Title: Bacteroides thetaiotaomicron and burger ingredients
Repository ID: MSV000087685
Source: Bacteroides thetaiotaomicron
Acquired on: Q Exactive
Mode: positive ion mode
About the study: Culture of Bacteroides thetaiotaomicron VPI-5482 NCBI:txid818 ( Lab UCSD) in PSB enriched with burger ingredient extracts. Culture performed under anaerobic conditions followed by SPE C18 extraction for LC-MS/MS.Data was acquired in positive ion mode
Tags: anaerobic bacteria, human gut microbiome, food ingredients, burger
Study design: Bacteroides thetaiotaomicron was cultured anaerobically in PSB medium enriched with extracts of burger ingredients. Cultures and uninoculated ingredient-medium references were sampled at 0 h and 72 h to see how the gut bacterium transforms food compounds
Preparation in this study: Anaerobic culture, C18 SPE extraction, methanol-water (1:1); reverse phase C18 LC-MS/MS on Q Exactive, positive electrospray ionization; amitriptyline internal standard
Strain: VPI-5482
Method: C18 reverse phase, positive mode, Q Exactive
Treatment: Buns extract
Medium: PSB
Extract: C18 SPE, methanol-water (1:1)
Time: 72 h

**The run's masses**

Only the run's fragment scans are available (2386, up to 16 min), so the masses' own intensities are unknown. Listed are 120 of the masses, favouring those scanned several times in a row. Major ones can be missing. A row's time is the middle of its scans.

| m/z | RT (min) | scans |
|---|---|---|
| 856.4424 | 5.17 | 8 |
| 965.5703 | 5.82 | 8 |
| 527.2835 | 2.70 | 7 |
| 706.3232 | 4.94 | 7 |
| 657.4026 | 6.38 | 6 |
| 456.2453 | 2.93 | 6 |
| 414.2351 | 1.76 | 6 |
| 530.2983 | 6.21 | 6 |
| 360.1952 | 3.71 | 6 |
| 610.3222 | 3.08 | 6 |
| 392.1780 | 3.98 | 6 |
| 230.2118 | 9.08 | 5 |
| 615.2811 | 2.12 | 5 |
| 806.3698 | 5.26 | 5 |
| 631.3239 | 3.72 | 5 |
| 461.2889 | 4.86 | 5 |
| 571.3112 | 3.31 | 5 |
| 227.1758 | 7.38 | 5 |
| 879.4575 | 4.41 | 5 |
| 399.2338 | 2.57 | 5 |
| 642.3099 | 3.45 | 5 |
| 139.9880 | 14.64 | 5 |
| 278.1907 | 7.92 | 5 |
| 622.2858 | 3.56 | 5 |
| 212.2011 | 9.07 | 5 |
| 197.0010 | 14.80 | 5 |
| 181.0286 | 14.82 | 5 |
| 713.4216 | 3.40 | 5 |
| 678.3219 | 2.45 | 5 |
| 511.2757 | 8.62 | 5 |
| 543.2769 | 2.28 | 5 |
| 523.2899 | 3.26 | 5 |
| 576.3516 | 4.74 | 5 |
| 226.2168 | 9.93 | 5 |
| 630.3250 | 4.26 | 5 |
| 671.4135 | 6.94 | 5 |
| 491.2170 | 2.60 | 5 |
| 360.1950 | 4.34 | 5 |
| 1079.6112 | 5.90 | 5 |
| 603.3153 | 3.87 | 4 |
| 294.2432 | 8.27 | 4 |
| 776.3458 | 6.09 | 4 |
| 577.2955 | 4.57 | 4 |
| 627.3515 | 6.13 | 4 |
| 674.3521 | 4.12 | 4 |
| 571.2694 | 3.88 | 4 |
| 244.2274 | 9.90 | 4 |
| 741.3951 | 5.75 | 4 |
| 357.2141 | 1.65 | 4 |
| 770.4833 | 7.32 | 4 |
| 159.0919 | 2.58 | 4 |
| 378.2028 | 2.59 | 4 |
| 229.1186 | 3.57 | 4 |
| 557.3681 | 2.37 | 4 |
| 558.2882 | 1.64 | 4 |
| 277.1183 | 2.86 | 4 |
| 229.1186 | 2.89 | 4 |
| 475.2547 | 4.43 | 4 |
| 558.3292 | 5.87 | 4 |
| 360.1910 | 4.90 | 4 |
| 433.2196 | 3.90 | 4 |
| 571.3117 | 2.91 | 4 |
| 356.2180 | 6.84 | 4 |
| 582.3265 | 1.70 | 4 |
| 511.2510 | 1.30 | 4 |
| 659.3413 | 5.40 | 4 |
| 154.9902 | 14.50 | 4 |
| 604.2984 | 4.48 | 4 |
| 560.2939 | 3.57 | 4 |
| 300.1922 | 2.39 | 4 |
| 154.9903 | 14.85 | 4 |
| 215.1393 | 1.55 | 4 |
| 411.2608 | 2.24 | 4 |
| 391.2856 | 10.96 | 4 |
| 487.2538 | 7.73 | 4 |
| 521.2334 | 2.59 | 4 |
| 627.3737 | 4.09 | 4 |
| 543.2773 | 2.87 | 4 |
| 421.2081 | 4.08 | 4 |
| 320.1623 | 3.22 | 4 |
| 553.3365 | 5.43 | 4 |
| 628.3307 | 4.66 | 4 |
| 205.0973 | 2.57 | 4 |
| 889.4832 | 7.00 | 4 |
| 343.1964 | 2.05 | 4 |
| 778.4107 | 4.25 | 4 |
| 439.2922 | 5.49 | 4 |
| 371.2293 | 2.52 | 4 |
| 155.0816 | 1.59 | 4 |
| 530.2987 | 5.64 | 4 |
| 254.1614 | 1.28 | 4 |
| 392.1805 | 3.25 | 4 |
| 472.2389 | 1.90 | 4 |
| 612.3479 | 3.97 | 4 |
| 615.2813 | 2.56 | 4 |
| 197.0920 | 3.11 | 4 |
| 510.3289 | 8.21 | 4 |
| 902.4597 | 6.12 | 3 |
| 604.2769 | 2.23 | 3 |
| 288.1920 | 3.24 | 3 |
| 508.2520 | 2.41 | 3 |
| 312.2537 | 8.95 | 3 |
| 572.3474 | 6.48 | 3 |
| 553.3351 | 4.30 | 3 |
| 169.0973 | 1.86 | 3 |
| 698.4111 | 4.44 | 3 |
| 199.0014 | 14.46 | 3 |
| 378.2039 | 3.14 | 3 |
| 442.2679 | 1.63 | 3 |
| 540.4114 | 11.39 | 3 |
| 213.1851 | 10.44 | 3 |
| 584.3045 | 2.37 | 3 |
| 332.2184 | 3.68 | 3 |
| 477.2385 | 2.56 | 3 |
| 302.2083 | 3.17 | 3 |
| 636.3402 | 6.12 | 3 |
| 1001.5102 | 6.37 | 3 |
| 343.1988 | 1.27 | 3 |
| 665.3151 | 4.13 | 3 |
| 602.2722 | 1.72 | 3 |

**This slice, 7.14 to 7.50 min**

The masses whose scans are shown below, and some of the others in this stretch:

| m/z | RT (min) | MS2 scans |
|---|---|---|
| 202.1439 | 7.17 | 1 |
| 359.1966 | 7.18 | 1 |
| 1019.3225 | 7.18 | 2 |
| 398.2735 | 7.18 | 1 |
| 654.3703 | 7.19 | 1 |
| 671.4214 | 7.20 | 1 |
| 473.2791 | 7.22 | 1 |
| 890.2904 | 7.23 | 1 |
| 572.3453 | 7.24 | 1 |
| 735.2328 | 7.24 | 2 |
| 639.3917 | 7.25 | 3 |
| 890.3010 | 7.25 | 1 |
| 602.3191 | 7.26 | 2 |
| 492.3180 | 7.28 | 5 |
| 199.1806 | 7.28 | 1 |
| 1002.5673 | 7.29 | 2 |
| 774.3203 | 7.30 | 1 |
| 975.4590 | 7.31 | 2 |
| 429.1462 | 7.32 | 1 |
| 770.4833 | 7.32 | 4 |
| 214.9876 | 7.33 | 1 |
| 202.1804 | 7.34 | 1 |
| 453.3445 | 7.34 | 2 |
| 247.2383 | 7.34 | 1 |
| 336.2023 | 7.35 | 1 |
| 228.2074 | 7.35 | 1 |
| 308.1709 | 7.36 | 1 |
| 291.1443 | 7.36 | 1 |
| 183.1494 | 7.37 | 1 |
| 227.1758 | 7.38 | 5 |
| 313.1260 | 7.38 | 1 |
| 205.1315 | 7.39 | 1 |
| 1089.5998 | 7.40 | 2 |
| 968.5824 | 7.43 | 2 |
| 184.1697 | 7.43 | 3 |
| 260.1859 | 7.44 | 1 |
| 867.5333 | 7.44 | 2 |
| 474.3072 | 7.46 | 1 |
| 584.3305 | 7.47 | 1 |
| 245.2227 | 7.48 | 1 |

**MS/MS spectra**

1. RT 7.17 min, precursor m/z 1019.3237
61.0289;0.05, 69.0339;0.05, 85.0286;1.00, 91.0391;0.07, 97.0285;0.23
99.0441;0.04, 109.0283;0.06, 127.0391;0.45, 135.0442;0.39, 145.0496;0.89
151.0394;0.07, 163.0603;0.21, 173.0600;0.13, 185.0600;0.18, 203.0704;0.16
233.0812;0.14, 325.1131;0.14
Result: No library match. No formula scored well. By mass alone: 163.0603 C6H11O5+, 145.0496 C6H9O4+, 127.0391 C6H7O3+, 109.0283 C6H5O2+, 97.0285 C5H5O2+, 91.0391 C3H7O3+, 85.0286 C4H5O2+, 69.0339 C4H5O+. Commonly read as 163.0603 (hexose oxonium), though other structures fit.

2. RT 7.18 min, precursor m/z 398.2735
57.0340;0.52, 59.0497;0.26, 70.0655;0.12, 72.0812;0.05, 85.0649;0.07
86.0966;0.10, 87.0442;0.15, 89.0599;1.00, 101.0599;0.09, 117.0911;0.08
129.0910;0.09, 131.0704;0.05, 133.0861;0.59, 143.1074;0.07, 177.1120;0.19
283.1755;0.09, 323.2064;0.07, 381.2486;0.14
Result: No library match. No formula scored well. By mass alone: 143.1074 C8H15O2+, 133.0861 C6H13O3+, 129.0910 C7H13O2+, 117.0911 C6H13O2+, 101.0599 C5H9O2+, 89.0599 C4H9O2+, 87.0442 C4H7O2+, 86.0966 C5H12N+, 85.0649 C5H9O+, 70.0655 C4H8N+, 59.0497 C3H7O+, 57.0340 C3H5O+. Commonly read as 133.0861 (polyethylene glycol unit), 89.0599 (polyethylene glycol unit), though other structures fit.

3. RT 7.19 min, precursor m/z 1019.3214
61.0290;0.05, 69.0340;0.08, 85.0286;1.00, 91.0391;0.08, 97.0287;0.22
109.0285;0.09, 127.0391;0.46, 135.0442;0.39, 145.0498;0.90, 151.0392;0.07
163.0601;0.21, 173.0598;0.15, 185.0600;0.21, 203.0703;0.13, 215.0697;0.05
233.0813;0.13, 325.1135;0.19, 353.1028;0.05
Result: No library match. No formula scored well. By mass alone: 145.0498 C6H9O4+, 127.0391 C6H7O3+, 109.0285 C6H5O2+, 97.0287 C5H5O2+, 91.0391 C3H7O3+, 85.0286 C4H5O2+, 69.0340 C4H5O+, 61.0290 C2H5O2+.

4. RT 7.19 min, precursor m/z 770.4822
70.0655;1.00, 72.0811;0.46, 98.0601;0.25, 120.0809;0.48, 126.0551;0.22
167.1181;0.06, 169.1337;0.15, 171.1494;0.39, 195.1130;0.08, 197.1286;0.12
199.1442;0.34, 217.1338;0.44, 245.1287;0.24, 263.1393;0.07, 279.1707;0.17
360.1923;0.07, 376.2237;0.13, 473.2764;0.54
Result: Likely formula C40H63N7O8 ([M+H]+, ion C40H64N7O8+). Class: Polypeptides.
Ranked candidates for C40H63N7O8 [M+H]+:
CC(C)CC(NC(=O)C(Cc1ccccc1)NC(=O)C1CCCN1C(=O)C1CCCN1C(=O)C(NC(=O)C(NC(=O)C(N)C(C)C)C(C)C)C(C)C)C(=O)O (in silico), p=0.13
CCC(C)C(NC(=O)C(Cc1ccccc1)NC(=O)C1CCCN1C(=O)C1CCCN1C(=O)C(NC(=O)C(NC(=O)C(N)C(C)C)C(C)C)C(C)C)C(=O)O (in silico), p=0.03
other, p=0.84
Peak assignments:
473.2764 C25H37N4O5+
279.1707 C15H23N2O3+
263.1393 C14H19N2O3+
245.1287 C14H17N2O2+
217.1338 C13H17N2O+
199.1442 C10H19N2O2+
197.1286 C10H17N2O2+
195.1130 C10H15N2O2+
171.1494 C9H19N2O+
169.1337 C9H17N2O+
167.1181 C9H15N2O+
126.0551 C6H8NO2+
120.0809 C8H10N+
98.0601 C5H8NO+
72.0811 C4H10N+
70.0655 C4H8N+

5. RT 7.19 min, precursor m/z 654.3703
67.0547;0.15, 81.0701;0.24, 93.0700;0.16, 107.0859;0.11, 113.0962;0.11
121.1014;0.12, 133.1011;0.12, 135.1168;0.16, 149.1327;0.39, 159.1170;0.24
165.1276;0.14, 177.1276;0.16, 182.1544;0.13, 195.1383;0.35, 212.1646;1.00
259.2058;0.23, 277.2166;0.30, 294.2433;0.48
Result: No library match. Ranked ion formulas (unconfirmed): C30H56NO14+ 0.81. Assuming C30H56NO14+: assigned product ions: 294.2433 C18H32NO2+, 277.2166 C18H29O2+, 259.2058 C18H27O+, 212.1646 C12H22NO2+, 195.1383 C12H19O2+, 182.1544 C11H20NO+, 177.1276 C12H17O+, 165.1276 C11H17O+, 159.1170 C12H15+, 149.1327 C11H17+, 135.1168 C10H15+, 133.1011 C10H13+, 121.1014 C9H13+, 113.0962 C7H13O+, 107.0859 C8H11+, 93.0700 C7H9+, 81.0701 C6H9+, 67.0547 C5H7+.

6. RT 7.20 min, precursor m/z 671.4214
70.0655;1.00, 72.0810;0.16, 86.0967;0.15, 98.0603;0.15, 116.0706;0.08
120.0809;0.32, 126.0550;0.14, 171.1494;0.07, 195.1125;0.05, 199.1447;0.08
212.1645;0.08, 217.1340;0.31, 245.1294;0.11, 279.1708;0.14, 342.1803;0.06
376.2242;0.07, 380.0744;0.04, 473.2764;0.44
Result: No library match. No formula scored well. By mass alone: 171.1494 C9H19N2O+, 126.0550 C6H8NO2+, 120.0809 C8H10N+, 116.0706 C5H10NO2+, 98.0603 C5H8NO+, 86.0967 C5H12N+, 72.0810 C4H10N+, 70.0655 C4H8N+. Commonly read as 120.0809 (phenylalanine immonium), 70.0655 (proline immonium), though other structures fit.

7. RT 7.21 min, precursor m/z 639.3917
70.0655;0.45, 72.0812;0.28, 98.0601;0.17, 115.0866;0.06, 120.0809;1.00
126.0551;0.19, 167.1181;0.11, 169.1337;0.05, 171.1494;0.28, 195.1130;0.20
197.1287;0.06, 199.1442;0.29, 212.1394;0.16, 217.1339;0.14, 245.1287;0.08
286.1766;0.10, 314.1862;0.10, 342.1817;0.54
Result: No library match. Ranked ion formulas (unconfirmed): C39H51N4O4+ 0.14. By mass alone: 171.1494 C9H19N2O+, 169.1337 C9H17N2O+, 167.1181 C9H15N2O+, 126.0551 C6H8NO2+, 120.0809 C8H10N+, 115.0866 C5H11N2O+, 98.0601 C5H8NO+, 72.0812 C4H10N+, 70.0655 C4H8N+. Commonly read as 120.0809 (phenylalanine immonium), 70.0655 (proline immonium), though other structures fit.

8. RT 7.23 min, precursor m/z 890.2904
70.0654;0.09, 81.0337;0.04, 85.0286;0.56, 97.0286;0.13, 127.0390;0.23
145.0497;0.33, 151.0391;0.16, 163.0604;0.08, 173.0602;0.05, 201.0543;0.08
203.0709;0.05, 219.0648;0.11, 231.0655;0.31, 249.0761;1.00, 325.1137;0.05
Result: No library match. No formula scored well. By mass alone: 163.0604 C6H11O5+, 145.0497 C6H9O4+, 127.0390 C6H7O3+, 97.0286 C5H5O2+, 85.0286 C4H5O2+, 70.0654 C4H8N+.

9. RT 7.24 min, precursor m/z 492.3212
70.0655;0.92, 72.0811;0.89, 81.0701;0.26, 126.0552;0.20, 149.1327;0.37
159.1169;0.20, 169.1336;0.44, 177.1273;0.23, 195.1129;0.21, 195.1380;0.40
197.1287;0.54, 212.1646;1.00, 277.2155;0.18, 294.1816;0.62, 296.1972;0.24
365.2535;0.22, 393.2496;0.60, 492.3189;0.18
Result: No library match. No formula scored well. By mass alone: 169.1336 C9H17N2O+, 159.1169 C12H15+, 149.1327 C11H17+, 126.0552 C6H8NO2+, 81.0701 C6H9+, 72.0811 C4H10N+, 70.0655 C4H8N+. Commonly read as 70.0655 (proline immonium), though other structures fit.

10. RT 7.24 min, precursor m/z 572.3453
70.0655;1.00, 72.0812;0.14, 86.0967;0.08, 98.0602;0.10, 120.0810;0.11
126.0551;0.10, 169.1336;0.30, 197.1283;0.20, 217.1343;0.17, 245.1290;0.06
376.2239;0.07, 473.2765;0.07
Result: Tentatively CC(C)CC(NC(=O)C(Cc1ccccc1)NC(=O)C1CCCN1C(=O)C1CCCN1C(=O)C(N)C(C)C)C(=O)O or a related isomer (C30H45N5O6, [M+H]+). Class: Polypeptides.
Peak assignments:
473.2765 C25H37N4O5+
376.2239 C20H30N3O4+
245.1290 C14H17N2O2+
217.1343 C13H17N2O+
197.1283 C10H17N2O2+
169.1336 C9H17N2O+
126.0551 C6H8NO2+
120.0810 C8H10N+
98.0602 C5H8NO+
86.0967 C5H12N+
72.0812 C4H10N+
70.0655 C4H8N+

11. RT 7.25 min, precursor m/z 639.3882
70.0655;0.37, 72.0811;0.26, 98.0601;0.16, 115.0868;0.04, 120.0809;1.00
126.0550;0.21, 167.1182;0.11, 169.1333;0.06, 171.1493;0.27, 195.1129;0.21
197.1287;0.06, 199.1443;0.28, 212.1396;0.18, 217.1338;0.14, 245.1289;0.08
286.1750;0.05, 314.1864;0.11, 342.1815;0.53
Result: Best ion formula, uncertain: C34H51N6O6+.
Ranked candidates for C34H50N6O6 [M+H]+:
CC(C)C1NC(=O)C(Cc2ccccc2)NC(=O)C2CCCN2C(=O)C2CCCN2C(=O)C(C(C)C)NC(=O)C(C(C)C)NC1=O (in silico), p=0.10
other, p=0.90
Peak assignments:
342.1815 C19H24N3O3+
314.1864 C18H24N3O2+
245.1289 C14H17N2O2+
217.1338 C13H17N2O+
212.1396 C10H18N3O2+
199.1443 C10H19N2O2+
197.1287 C10H17N2O2+
195.1129 C10H15N2O2+
171.1493 C9H19N2O+
169.1333 C9H17N2O+
167.1182 C9H15N2O+
126.0550 C6H8NO2+
120.0809 C8H10N+
115.0868 C5H11N2O+
98.0601 C5H8NO+
72.0811 C4H10N+
70.0655 C4H8N+

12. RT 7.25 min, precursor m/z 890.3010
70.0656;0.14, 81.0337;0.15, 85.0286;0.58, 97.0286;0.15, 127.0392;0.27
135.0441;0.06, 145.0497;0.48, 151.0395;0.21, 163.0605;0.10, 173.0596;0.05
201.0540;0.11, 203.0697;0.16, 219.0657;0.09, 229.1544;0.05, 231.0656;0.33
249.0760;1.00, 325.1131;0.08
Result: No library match. No formula scored well. By mass alone: 163.0605 C6H11O5+, 145.0497 C6H9O4+, 127.0392 C6H7O3+, 97.0286 C5H5O2+, 85.0286 C4H5O2+, 81.0337 C5H5O+, 70.0656 C4H8N+.

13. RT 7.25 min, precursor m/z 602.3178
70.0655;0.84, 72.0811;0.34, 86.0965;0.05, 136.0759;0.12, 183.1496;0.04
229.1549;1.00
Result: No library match. No formula scored well. By mass alone: 136.0759 C8H10NO+, 86.0965 C5H12N+, 72.0811 C4H10N+, 70.0655 C4H8N+. Commonly read as 70.0655 (proline immonium), though other structures fit.

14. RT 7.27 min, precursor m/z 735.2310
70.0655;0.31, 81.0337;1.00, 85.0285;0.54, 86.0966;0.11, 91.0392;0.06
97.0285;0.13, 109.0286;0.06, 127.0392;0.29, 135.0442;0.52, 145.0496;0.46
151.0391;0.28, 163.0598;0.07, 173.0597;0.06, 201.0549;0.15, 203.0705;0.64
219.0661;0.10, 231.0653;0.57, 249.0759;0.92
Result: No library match. Ranked ion formulas (unconfirmed): C26H43N2O22+ 0.45. By mass alone: 127.0392 C6H7O3+, 109.0286 C6H5O2+, 97.0285 C5H5O2+, 91.0392 C3H7O3+, 86.0966 C5H12N+, 85.0285 C4H5O2+, 81.0337 C5H5O+, 70.0655 C4H8N+. Commonly read as 70.0655 (proline immonium), though other structures fit.

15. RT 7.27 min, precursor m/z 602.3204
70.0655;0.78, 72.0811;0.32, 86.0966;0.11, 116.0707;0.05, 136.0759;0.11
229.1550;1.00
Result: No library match. Ranked ion formulas (unconfirmed): C33H45N3NaO6+ 0.13. By mass alone: 136.0759 C8H10NO+, 116.0707 C5H10NO2+, 86.0966 C5H12N+, 72.0811 C4H10N+, 70.0655 C4H8N+. Commonly read as 70.0655 (proline immonium), though other structures fit.

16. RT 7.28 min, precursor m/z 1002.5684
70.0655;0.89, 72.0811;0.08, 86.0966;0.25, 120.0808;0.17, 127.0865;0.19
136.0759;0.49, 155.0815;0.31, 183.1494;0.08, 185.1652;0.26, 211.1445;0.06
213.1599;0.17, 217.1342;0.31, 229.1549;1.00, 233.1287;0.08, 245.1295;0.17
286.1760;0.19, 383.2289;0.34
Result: Likely formula C52H75N9O11 ([M+H]+, ion C52H76N9O11+).
Peak assignments:
286.1760 C13H24N3O4+
245.1295 C14H17N2O2+
233.1287 C13H17N2O2+
229.1549 C11H21N2O3+
217.1342 C13H17N2O+
213.1599 C11H21N2O2+
211.1445 C11H19N2O2+
185.1652 C10H21N2O+
183.1494 C10H19N2O+
155.0815 C7H11N2O2+
136.0759 C8H10NO+
127.0865 C6H11N2O+
120.0808 C8H10N+
86.0966 C5H12N+
72.0811 C4H10N+
70.0655 C4H8N+

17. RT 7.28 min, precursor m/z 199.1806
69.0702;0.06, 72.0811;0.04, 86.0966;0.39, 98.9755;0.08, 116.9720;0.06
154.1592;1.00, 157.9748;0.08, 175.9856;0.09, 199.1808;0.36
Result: Best ion formula, uncertain: C11H23N2O+. Possibly formed in the source.
Peak assignments:
199.1808 precursor
154.1592 C10H20N+
86.0966 C5H12N+
72.0811 C4H10N+
69.0702 C5H9+

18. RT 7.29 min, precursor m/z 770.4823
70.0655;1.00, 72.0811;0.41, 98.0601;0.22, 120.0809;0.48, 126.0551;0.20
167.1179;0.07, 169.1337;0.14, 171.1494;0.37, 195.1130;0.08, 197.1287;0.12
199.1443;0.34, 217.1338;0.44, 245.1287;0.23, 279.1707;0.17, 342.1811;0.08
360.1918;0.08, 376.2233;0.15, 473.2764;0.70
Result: Likely formula C40H63N7O8 ([M+H]+, ion C40H64N7O8+). Class: Polypeptides.
Ranked candidates for C40H63N7O8 [M+H]+:
CC(C)CC(NC(=O)C(Cc1ccccc1)NC(=O)C1CCCN1C(=O)C1CCCN1C(=O)C(NC(=O)C(NC(=O)C(N)C(C)C)C(C)C)C(C)C)C(=O)O (in silico), p=0.13
CCC(C)C(NC(=O)C(Cc1ccccc1)NC(=O)C1CCCN1C(=O)C1CCCN1C(=O)C(NC(=O)C(NC(=O)C(N)C(C)C)C(C)C)C(C)C)C(=O)O (in silico), p=0.03
other, p=0.84
Peak assignments:
473.2764 C25H37N4O5+
376.2233 C20H30N3O4+
360.1918 C19H26N3O4+
342.1811 C19H24N3O3+
279.1707 C15H23N2O3+
245.1287 C14H17N2O2+
217.1338 C13H17N2O+
199.1443 C10H19N2O2+
197.1287 C10H17N2O2+
195.1130 C10H15N2O2+
171.1494 C9H19N2O+
169.1337 C9H17N2O+
167.1179 C9H15N2O+
126.0551 C6H8NO2+
120.0809 C8H10N+
98.0601 C5H8NO+
72.0811 C4H10N+
70.0655 C4H8N+

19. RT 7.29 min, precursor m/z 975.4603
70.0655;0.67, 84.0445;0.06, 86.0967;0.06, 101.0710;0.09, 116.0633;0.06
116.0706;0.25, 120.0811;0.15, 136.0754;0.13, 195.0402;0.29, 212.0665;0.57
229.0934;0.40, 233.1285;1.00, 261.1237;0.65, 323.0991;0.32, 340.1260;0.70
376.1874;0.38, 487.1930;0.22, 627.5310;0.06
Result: Likely formula C47H62N10O13 ([M+H]+, ion C47H63N10O13+). Class: Polypeptides.
Peak assignments:
261.1237 C14H17N2O3+
233.1285 C13H17N2O2+
229.0934 C8H13N4O4+
212.0665 C8H10N3O4+
195.0402 C8H7N2O4+
136.0754 C8H10NO+
120.0811 C8H10N+
116.0706 C5H10NO2+
101.0710 C4H9N2O+
86.0967 C5H12N+
84.0445 C4H6NO+
70.0655 C4H8N+

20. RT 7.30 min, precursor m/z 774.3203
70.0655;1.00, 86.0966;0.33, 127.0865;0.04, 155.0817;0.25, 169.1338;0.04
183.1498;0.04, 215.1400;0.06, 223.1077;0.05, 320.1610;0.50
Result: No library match. No formula scored well. By mass alone: 155.0817 C7H11N2O2+, 86.0966 C5H12N+, 70.0655 C4H8N+. Commonly read as 86.0966 (leucine or isoleucine immonium), 70.0655 (proline immonium), though other structures fit.

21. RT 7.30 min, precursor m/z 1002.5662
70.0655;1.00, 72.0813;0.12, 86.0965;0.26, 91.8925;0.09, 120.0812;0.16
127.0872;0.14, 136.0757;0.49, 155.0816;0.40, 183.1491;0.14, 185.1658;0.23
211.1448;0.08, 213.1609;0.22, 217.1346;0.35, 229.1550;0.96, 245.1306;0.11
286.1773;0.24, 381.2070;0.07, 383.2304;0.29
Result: Likely formula C52H75N9O11 ([M+H]+, ion C52H76N9O11+).
Peak assignments:
229.1550 C11H21N2O3+
217.1346 C13H17N2O+
213.1609 C11H21N2O2+
211.1448 C11H19N2O2+
185.1658 C10H21N2O+
183.1491 C10H19N2O+
155.0816 C7H11N2O2+
136.0757 C8H10NO+
127.0872 C6H11N2O+
120.0812 C8H10N+
86.0965 C5H12N+
72.0813 C4H10N+
70.0655 C4H8N+

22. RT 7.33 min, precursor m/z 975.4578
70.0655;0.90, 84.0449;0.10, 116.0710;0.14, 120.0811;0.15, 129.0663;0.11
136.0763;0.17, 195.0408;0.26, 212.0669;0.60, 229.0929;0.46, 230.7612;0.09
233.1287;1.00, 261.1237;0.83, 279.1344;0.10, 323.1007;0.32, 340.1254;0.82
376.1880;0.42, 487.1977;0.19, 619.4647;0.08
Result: Likely formula C47H62N10O13 ([M+H]+, ion C47H63N10O13+). Class: Polypeptides.
Peak assignments:
323.1007 C14H11N8O2+
279.1344 C14H19N2O4+
261.1237 C14H17N2O3+
233.1287 C13H17N2O2+
212.0669 C8H10N3O4+
136.0763 C8H10NO+
129.0663 C5H9N2O2+
120.0811 C8H10N+
116.0710 C5H10NO2+
84.0449 C4H6NO+
70.0655 C4H8N+

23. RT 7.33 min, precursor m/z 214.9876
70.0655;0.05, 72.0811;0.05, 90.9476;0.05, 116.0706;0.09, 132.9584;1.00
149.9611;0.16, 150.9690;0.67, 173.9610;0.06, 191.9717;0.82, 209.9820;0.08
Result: Likely inorganic or metal-containing ion.

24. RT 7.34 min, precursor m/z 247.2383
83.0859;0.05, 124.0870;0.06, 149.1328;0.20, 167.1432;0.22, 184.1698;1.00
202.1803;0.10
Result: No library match. Ranked ion formulas (unconfirmed): C13H31N2O2+ 0.13.

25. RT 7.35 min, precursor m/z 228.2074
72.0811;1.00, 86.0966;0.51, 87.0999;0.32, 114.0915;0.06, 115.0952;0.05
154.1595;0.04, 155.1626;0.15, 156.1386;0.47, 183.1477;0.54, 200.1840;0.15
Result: Best ion formula, uncertain: C12H26N3O+. The call may need more than this one scan.
Peak assignments:
156.1386 C9H18NO+
154.1595 C10H20N+
114.0915 C6H12NO+
86.0966 C5H12N+
72.0811 C4H10N+

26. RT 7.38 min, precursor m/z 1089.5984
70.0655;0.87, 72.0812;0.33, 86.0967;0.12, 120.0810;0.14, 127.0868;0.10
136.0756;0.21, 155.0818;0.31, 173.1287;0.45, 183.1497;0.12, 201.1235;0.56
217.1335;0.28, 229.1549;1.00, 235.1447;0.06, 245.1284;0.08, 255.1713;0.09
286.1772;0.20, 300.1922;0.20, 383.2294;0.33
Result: Ion formula C55H81N10O13+; adduct and structure open.
Peak assignments:
300.1922 C14H26N3O4+
255.1713 C13H23N2O3+
245.1284 C14H17N2O2+
235.1447 C13H19N2O2+
229.1549 C11H21N2O3+
217.1335 C13H17N2O+
201.1235 C9H17N2O3+
183.1497 C10H19N2O+
173.1287 C8H17N2O2+
155.0818 C7H11N2O2+
136.0756 C8H10NO+
127.0868 C6H11N2O+
120.0810 C8H10N+
86.0967 C5H12N+
72.0812 C4H10N+
70.0655 C4H8N+

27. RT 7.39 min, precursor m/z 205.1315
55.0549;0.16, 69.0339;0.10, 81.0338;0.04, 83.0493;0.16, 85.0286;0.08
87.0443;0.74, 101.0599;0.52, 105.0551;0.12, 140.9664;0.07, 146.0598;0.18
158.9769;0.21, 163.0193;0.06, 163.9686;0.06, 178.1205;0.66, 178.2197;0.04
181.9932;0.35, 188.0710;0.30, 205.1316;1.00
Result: Ion formula C10H18N2NaO+; adduct and structure open. This ion alone may not settle the call. Some main peaks are unassigned, so the spectrum may be mixed.

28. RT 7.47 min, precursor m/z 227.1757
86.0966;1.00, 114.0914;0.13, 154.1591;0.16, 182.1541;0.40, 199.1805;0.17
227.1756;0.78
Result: Ion formula C12H23N2O2+; adduct and structure open. Class: Carboxylic acids and derivatives.
Peak assignments:
227.1756 precursor
199.1805 C11H23N2O+
182.1541 C11H20NO+
154.1591 C10H20N+
114.0914 C6H12NO+
86.0966 C5H12N+

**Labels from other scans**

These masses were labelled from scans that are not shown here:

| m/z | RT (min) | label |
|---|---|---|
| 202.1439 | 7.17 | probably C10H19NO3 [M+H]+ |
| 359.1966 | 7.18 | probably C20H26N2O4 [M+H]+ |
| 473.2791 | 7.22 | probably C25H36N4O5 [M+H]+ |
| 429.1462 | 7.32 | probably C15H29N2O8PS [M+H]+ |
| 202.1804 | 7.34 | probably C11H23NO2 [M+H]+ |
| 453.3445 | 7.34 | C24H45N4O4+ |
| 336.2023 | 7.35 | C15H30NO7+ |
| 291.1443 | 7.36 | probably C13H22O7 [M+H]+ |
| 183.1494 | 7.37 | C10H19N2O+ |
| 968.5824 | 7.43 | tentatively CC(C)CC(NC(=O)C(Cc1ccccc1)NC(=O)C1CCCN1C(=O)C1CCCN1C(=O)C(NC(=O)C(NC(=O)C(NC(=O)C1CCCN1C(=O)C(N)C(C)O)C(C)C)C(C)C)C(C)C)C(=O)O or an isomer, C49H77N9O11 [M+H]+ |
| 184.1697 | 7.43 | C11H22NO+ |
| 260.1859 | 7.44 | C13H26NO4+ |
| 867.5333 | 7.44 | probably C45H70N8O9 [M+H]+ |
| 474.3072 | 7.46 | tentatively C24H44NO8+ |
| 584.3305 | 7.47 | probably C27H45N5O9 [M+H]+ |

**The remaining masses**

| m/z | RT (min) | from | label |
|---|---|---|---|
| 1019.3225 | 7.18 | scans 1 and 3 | not assigned |
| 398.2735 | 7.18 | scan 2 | not assigned |
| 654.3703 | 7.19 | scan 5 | not assigned |
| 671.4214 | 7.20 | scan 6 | not assigned |
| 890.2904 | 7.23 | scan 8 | not assigned |
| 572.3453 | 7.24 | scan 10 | tentatively CC(C)CC(NC(=O)C(Cc1ccccc1)NC(=O)C1CCCN1C(=O)C1CCCN1C(=O)C(N)C(C)C)C(=O)O or an isomer, C30H45N5O6 [M+H]+ |
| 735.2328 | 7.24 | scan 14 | not assigned |
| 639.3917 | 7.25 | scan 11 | tentatively C34H51N6O6+ |
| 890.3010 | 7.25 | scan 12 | not assigned |
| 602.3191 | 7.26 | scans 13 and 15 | not assigned |
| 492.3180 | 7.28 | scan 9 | not assigned |
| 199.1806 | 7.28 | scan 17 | tentatively C11H23N2O+ |
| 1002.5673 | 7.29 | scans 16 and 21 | probably C52H75N9O11 [M+H]+ |
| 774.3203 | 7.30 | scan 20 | not assigned |
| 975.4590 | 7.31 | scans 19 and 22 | probably C47H62N10O13 [M+H]+ |
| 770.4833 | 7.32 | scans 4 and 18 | probably C40H63N7O8 [M+H]+ |
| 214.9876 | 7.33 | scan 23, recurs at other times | probably an inorganic or metal-containing ion (perhaps background, or a peak's tail) |
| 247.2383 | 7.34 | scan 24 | not assigned |
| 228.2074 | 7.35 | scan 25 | tentatively C12H26N3O+ |
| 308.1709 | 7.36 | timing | probably [M+NH4]+ of the molecule that gives 291.1443 (C13H22O7) |
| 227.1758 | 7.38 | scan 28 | C12H23N2O2+ |
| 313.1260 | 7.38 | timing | probably [M+Na]+ of the molecule that gives 291.1443 (C13H22O7) |
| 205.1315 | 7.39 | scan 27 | probably C10H18N2NaO+ (the spectrum may be mixed) |
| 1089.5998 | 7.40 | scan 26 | C55H81N10O13+ |
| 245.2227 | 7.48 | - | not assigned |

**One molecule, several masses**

- At 7.36 min, 3 masses probably come from one molecule, C13H22O7: 291.1443 [M+H]+, 313.1260 [M+Na]+ and 308.1709 [M+NH4]+.